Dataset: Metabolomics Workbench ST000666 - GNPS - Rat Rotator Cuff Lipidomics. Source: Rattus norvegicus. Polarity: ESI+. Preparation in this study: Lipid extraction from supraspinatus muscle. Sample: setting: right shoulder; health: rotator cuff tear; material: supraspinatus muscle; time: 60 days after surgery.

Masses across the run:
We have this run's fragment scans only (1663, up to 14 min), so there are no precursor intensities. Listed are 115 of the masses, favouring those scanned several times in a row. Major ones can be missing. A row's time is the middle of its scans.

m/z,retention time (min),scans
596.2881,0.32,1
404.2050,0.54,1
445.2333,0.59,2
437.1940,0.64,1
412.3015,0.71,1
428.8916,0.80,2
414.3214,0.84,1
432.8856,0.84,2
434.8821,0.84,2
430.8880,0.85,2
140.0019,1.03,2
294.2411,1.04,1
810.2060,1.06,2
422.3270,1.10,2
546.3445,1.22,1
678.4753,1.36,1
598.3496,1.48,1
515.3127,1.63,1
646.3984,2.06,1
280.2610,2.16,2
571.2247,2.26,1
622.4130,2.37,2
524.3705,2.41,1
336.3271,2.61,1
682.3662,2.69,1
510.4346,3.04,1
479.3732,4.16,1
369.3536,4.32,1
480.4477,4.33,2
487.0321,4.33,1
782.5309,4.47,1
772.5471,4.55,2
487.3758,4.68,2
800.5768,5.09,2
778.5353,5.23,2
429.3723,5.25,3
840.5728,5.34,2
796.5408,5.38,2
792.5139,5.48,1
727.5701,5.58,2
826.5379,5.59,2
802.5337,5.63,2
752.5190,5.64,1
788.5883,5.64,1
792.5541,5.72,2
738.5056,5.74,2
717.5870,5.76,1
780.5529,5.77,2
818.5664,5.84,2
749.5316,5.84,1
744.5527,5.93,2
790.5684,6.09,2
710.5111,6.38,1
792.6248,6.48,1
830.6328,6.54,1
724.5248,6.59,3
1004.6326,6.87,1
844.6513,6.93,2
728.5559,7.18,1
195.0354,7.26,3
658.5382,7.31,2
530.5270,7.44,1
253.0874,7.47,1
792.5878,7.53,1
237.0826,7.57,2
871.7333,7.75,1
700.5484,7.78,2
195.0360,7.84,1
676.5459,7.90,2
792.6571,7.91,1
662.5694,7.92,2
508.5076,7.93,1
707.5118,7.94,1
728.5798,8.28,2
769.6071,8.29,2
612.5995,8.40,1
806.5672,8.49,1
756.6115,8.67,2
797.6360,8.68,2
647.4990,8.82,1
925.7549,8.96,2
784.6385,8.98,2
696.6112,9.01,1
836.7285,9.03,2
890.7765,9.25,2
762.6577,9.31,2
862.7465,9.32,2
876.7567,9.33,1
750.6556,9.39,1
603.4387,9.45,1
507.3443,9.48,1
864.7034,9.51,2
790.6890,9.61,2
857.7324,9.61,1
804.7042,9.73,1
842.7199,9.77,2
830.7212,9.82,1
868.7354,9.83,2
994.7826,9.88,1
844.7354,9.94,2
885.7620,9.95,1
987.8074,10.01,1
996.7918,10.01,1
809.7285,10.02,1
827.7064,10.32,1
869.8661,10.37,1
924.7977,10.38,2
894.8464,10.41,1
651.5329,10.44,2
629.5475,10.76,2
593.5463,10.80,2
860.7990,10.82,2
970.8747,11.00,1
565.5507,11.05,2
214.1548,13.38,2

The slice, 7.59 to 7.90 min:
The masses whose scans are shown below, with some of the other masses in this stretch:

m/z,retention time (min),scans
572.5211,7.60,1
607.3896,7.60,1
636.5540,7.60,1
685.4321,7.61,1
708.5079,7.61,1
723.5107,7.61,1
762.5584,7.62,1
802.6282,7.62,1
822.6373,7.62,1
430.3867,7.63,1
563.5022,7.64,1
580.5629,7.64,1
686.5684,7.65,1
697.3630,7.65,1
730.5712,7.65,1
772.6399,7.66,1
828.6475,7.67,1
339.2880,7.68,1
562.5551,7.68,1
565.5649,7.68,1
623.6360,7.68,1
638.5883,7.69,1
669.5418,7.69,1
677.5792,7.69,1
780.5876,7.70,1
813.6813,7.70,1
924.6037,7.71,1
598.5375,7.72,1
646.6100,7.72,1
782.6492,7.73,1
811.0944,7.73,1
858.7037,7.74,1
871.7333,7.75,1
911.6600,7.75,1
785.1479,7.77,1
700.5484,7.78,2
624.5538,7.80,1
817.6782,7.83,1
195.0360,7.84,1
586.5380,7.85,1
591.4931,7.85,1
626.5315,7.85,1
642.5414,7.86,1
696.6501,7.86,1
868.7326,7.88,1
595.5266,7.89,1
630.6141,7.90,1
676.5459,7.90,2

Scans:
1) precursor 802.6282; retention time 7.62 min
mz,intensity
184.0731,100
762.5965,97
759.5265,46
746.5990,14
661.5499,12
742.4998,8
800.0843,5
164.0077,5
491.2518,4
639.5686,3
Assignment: Fragments are those of a phosphatidylcholine. Mass fits PC 37:1, C45H88NO8P, as [M+H]+. Only the total of carbons and double bonds is known.
Assigned peaks:
- 184.0731 C5H15NO4P+
- 661.5499 C38H78O6P+ loss of C7H11NO2
- 762.5965 C42H85NO8P+ loss of C3H4

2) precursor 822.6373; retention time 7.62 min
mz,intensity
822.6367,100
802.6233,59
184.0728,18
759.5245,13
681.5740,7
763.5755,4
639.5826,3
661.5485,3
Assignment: Ion formula C48H89NO7P+; adduct and structure open.

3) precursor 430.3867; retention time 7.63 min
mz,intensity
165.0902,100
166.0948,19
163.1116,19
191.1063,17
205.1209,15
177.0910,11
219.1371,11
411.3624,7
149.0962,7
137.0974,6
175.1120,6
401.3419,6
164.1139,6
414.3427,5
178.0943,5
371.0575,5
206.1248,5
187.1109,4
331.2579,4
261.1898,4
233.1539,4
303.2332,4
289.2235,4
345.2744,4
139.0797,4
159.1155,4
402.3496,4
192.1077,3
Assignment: Candidate ion formulas, none certain: C25H52NO4+, score 0.72. If C25H52NO4+: peaks explained: 175.1120 C12H15O+, 165.0902 C10H13O2+, 163.1116 C11H15O+, 149.0962 C10H13O+.

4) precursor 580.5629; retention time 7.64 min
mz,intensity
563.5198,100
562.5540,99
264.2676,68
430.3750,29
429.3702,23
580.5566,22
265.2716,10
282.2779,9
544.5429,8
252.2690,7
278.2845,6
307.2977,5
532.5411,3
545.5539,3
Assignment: The fragments point to ceramide: Cer 18:1;O2/19:0, C37H73NO3, [M+H]+.
Assigned peaks:
- 252.2690 C17H34N+
- 264.2676 C18H34N+
- 278.2845 C19H36N+
- 282.2779 C18H36NO+
- 307.2977 C21H39O+
- 544.5429 C37H70NO+ loss of 2 H2O
- 562.5540 C37H72NO2+ loss of H2O

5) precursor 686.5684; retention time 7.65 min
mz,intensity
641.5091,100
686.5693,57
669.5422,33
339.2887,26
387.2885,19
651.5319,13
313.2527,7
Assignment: Fragments are those of a diacylglycerol. Mass fits DG 18:1_22:5, C43H72O5, as [M+NH4]+. Chain lengths come from the fragments; sn-positions and double-bond positions are open.
Assigned peaks:
- 313.2527 C22H33O+
- 339.2887 C21H39O3+
- 387.2885 C25H39O3+
- 651.5319 C43H71O4+ loss of H2O + NH3
- 669.5422 C43H73O5+ loss of NH3
- 686.5693 C43H76NO5+ precursor

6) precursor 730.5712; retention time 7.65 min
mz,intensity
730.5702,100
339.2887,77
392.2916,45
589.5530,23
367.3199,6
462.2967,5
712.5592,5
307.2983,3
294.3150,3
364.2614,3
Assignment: Ion formula C41H81NO7P+; adduct and structure open. Estimated probability 1.00. Likely class: Glycerophospholipids.
Assigned peaks:
- 294.3150 C20H40N+
- 307.2983 C21H39O+
- 339.2887 C21H39O3+
- 367.3199 C23H43O3+
- 392.2916 C20H43NO4P+
- 462.2967 C23H45NO6P+
- 589.5530 C39H73O3+ loss of C2H8NO4P
- 712.5592 C41H79NO6P+ loss of H2O
- 730.5702 C41H81NO7P+ precursor

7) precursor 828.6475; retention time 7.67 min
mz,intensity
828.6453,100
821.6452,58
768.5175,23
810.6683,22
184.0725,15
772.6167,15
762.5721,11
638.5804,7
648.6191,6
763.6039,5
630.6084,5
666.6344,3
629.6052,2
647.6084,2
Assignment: Tentative composition C47H91NO8P+. This scan alone may not settle the call.

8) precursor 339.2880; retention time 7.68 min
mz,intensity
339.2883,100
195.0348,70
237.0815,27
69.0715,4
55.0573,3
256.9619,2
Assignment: Tentative composition C21H39O3+. This spectrum alone may not be enough to confirm it.

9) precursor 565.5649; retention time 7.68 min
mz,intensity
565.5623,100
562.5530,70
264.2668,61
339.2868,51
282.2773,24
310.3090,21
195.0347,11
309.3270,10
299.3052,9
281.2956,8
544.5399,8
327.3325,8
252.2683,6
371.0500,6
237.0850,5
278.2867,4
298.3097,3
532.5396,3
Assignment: Tentative composition C36H73N2O2+.

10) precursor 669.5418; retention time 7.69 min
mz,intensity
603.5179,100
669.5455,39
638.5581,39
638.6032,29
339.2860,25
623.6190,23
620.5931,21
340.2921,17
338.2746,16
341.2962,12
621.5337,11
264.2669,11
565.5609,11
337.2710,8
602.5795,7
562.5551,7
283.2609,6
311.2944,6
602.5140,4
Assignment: Elutes with scan 5, and the two masses fit one molecule, C43H72O5, as [M+NH4]+ there and [M+H]+ here. So this ion is probably C43H73O5+.

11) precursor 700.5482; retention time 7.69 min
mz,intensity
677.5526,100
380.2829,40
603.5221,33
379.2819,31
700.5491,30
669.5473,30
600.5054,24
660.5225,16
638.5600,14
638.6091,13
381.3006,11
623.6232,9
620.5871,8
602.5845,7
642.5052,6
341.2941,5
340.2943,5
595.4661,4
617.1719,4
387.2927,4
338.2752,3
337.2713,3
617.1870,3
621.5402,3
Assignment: Tentative composition C43H74NO6+. This scan alone may not settle the call.

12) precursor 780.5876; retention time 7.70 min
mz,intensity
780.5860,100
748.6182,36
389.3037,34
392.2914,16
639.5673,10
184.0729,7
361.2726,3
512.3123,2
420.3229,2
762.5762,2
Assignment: Ion formula C45H83NO7P+; adduct and structure open. Estimated probability 0.99. Likely class: Glycerophospholipids.
Assigned peaks:
- 184.0729 C5H15NO4P+
- 361.2726 C23H37O3+
- 389.3037 C25H41O3+
- 392.2914 C20H43NO4P+
- 420.3229 C22H47NO4P+
- 512.3123 C27H47NO6P+
- 639.5673 C43H75O3+ loss of C2H8NO4P
- 762.5762 C45H81NO6P+ loss of H2O
- 780.5860 C45H83NO7P+ precursor

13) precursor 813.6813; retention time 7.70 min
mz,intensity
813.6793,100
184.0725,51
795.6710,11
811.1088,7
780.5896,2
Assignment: Level 3: SM 42:2;O2 | C47H93N2O6P | [M+H]+.
Assigned peaks:
- 184.0725 C5H15NO4P+
- 795.6710 C47H92N2O5P+ loss of H2O
- 813.6793 C47H94N2O6P+ precursor

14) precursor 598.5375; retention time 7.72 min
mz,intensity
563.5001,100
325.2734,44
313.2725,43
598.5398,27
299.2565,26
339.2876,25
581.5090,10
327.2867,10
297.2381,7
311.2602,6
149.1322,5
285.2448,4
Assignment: [M+NH4]+ of DG 33:1, C36H68O5 (rule-based lipid annotation).
Assigned peaks:
- 149.1322 C11H17+
- 299.2565 C18H35O3+
- 313.2725 C19H37O3+
- 325.2734 C20H37O3+
- 339.2876 C21H39O3+
- 563.5001 C36H67O4+ loss of H2O + NH3
- 598.5398 C36H72NO5+ precursor

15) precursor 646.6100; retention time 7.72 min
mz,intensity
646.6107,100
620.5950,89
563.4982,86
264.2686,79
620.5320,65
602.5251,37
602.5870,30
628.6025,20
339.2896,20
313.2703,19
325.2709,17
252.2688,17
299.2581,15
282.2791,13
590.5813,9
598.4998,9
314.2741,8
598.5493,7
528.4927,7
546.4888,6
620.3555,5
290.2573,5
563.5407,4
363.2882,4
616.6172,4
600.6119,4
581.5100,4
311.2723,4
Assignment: Cer 18:1;O2/24:2, C42H79NO3, [M+H]+; ceramide by its class-specific fragments. Double-bond positions are not determined.
Assigned peaks:
- 252.2688 C17H34N+
- 264.2686 C18H34N+
- 282.2791 C18H36NO+
- 299.2581 C18H35O3+
- 311.2723 C23H35+
- 339.2896 C21H39O3+
- 363.2882 C23H39O3+
- 546.4888 C35H64NO3+ loss of C7H16
- 563.5407 C37H71O3+ loss of C5H9N
- 602.5870 C40H76NO2+ loss of C2H4O
- 620.5950 C40H78NO3+ loss of C2H2
- 628.6025 C42H78NO2+ loss of H2O
- 646.6107 C42H80NO3+ precursor

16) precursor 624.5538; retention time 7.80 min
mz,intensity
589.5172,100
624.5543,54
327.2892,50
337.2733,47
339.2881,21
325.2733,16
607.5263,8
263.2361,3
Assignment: diacylglycerol; DG 35:2; C38H70O5; [M+NH4]+. Sum composition; the individual chains are not resolved.
Assigned peaks:
- 325.2733 C20H37O3+
- 327.2892 C20H39O3+
- 337.2733 C21H37O3+
- 339.2881 C21H39O3+
- 589.5172 C38H69O4+ loss of H2O + NH3
- 607.5263 C38H71O5+ loss of NH3
- 624.5543 C38H74NO5+ precursor

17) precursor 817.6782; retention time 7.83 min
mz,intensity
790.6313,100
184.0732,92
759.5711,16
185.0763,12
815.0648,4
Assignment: Tentative composition C46H94N2O7P+.

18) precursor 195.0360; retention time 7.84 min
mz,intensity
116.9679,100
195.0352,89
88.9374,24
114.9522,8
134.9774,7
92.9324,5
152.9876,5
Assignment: Reads as inorganic or metal-containing ion. Estimated probability 0.80.

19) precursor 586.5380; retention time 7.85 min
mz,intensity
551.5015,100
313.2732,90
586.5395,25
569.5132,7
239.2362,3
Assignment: Fragments are those of a diacylglycerol. Mass fits DG 16:0_16:0, C35H68O5, as [M+NH4]+.
Assigned peaks:
- 313.2732 C19H37O3+
- 551.5015 C35H67O4+ loss of H2O + NH3
- 569.5132 C35H69O5+ loss of NH3
- 586.5395 C35H72NO5+ precursor

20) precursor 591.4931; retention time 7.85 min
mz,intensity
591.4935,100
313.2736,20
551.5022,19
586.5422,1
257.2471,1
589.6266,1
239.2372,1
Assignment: Appears at about the same time as scan 19, and together they fit one molecule, C35H68O5, as [M+NH4]+ there and [M+Na]+ here. So this ion is probably C35H68NaO5+.
Assigned peaks:
- 257.2471 C16H33O2+
- 313.2736 C19H37O3+
- 591.4935 C35H68NaO5+ precursor

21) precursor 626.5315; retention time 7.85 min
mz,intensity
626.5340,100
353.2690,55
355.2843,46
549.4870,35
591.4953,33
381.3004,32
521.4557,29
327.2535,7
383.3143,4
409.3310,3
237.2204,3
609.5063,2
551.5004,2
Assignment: Ion C37H72NO6+, likely [M+NH4]+ of C37H68O6; structure open. Estimated probability 0.98. Likely class: Glycerolipids.
Assigned peaks:
- 237.2204 C16H29O+
- 327.2535 C19H35O4+
- 353.2690 C21H37O4+
- 355.2843 C21H39O4+
- 381.3004 C23H41O4+
- 383.3143 C23H43O4+
- 409.3310 C25H45O4+
- 521.4557 C33H61O4+ loss of C4H11NO2
- 549.4870 C35H65O4+ loss of C2H7NO2
- 591.4953 C37H67O5+ loss of H2O + NH3
- 609.5063 C37H69O6+ loss of NH3
- 626.5340 C37H72NO6+ precursor

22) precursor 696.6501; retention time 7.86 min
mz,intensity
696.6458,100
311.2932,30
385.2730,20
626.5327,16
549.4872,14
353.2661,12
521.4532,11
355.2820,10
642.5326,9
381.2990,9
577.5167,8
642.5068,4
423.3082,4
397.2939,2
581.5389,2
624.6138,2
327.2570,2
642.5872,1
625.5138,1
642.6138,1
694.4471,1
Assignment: Tentative composition C43H86NO5+. This scan alone may not settle the call.

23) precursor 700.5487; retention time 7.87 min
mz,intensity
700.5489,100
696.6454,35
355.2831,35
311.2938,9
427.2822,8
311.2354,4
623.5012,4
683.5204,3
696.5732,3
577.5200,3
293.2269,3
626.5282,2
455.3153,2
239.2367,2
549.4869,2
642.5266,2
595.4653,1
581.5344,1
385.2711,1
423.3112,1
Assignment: Tentative composition C43H74NO6+. Estimated probability 0.85. Likely class: Glycerolipids.
Assigned peaks:
- 239.2367 C16H31O+
- 293.2269 C22H29+
- 311.2354 C22H31O+
- 311.2938 C20H39O2+
- 355.2831 C21H39O4+
- 427.2822 C27H39O4+
- 455.3153 C29H43O4+
- 549.4869 C35H65O4+ loss of C8H9NO2
- 577.5200 C37H69O4+ loss of C6H5NO2
- 623.5012 C41H67O4+ loss of C2H7NO2
- 683.5204 C43H71O6+ loss of NH3
- 700.5489 C43H74NO6+ precursor

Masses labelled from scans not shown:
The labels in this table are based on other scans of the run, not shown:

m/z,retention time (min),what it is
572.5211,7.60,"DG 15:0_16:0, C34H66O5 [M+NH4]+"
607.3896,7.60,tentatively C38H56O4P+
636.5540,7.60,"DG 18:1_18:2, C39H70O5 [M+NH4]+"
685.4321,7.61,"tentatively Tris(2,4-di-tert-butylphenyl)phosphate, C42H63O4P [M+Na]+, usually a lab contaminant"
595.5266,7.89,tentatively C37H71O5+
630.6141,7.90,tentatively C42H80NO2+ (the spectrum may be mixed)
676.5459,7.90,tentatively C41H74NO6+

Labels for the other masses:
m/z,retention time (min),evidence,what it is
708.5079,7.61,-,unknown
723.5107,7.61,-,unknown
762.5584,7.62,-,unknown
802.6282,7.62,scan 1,"PC 37:1, C45H88NO8P [M+H]+"
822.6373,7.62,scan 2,probably C48H89NO7P+
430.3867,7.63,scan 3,unknown
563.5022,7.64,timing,probably [M+H-H2O]+ of the molecule that gives 598.5375 (DG 33:1)
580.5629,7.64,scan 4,"Cer 18:1;O2/19:0, C37H73NO3 [M+H]+"
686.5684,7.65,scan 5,"DG 18:1_22:5, C43H72O5 [M+NH4]+"
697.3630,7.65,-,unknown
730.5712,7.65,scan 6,C41H81NO7P+
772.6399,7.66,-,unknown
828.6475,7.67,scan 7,tentatively C47H91NO8P+
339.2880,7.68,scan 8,tentatively C21H39O3+
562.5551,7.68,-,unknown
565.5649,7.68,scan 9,tentatively C36H73N2O2+
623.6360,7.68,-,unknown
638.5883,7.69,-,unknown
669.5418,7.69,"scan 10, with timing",probably [M+H]+ of the molecule that gives 686.5684 (DG 18:1_22:5)
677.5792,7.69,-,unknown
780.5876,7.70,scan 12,C45H83NO7P+
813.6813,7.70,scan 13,"SM 42:2;O2, C47H93N2O6P [M+H]+"
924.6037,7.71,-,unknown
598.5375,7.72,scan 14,"DG 33:1, C36H68O5 [M+NH4]+"
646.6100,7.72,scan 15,"Cer 18:1;O2/24:2, C42H79NO3 [M+H]+"
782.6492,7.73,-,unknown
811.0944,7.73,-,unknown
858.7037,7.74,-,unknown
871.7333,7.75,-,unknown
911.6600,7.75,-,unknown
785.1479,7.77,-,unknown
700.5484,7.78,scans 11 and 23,tentatively C43H74NO6+
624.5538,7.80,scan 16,"DG 35:2, C38H70O5 [M+NH4]+"
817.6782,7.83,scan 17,tentatively C46H94N2O7P+
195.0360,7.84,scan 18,probably an inorganic or metal-containing ion
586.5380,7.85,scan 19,"DG 16:0_16:0, C35H68O5 [M+NH4]+"
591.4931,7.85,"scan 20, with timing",probably [M+Na]+ of the molecule that gives 586.5380 (DG 16:0_16:0)
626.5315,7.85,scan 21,probably C37H68O6 [M+NH4]+
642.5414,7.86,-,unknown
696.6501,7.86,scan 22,tentatively C43H86NO5+
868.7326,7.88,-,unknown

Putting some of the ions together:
- At 7.65 min, 2 masses probably come from one molecule, DG 18:1_22:5 (C43H72O5): 686.5684 [M+NH4]+ and 669.5418 [M+H]+.
- At 7.72 min, 2 masses probably come from one molecule, DG 33:1 (C36H68O5): 598.5375 [M+NH4]+ and 563.5022 [M+H-H2O]+.
- At 7.85 min, 2 masses probably come from one molecule, DG 16:0_16:0 (C35H68O5): 586.5380 [M+NH4]+ and 591.4931 [M+Na]+.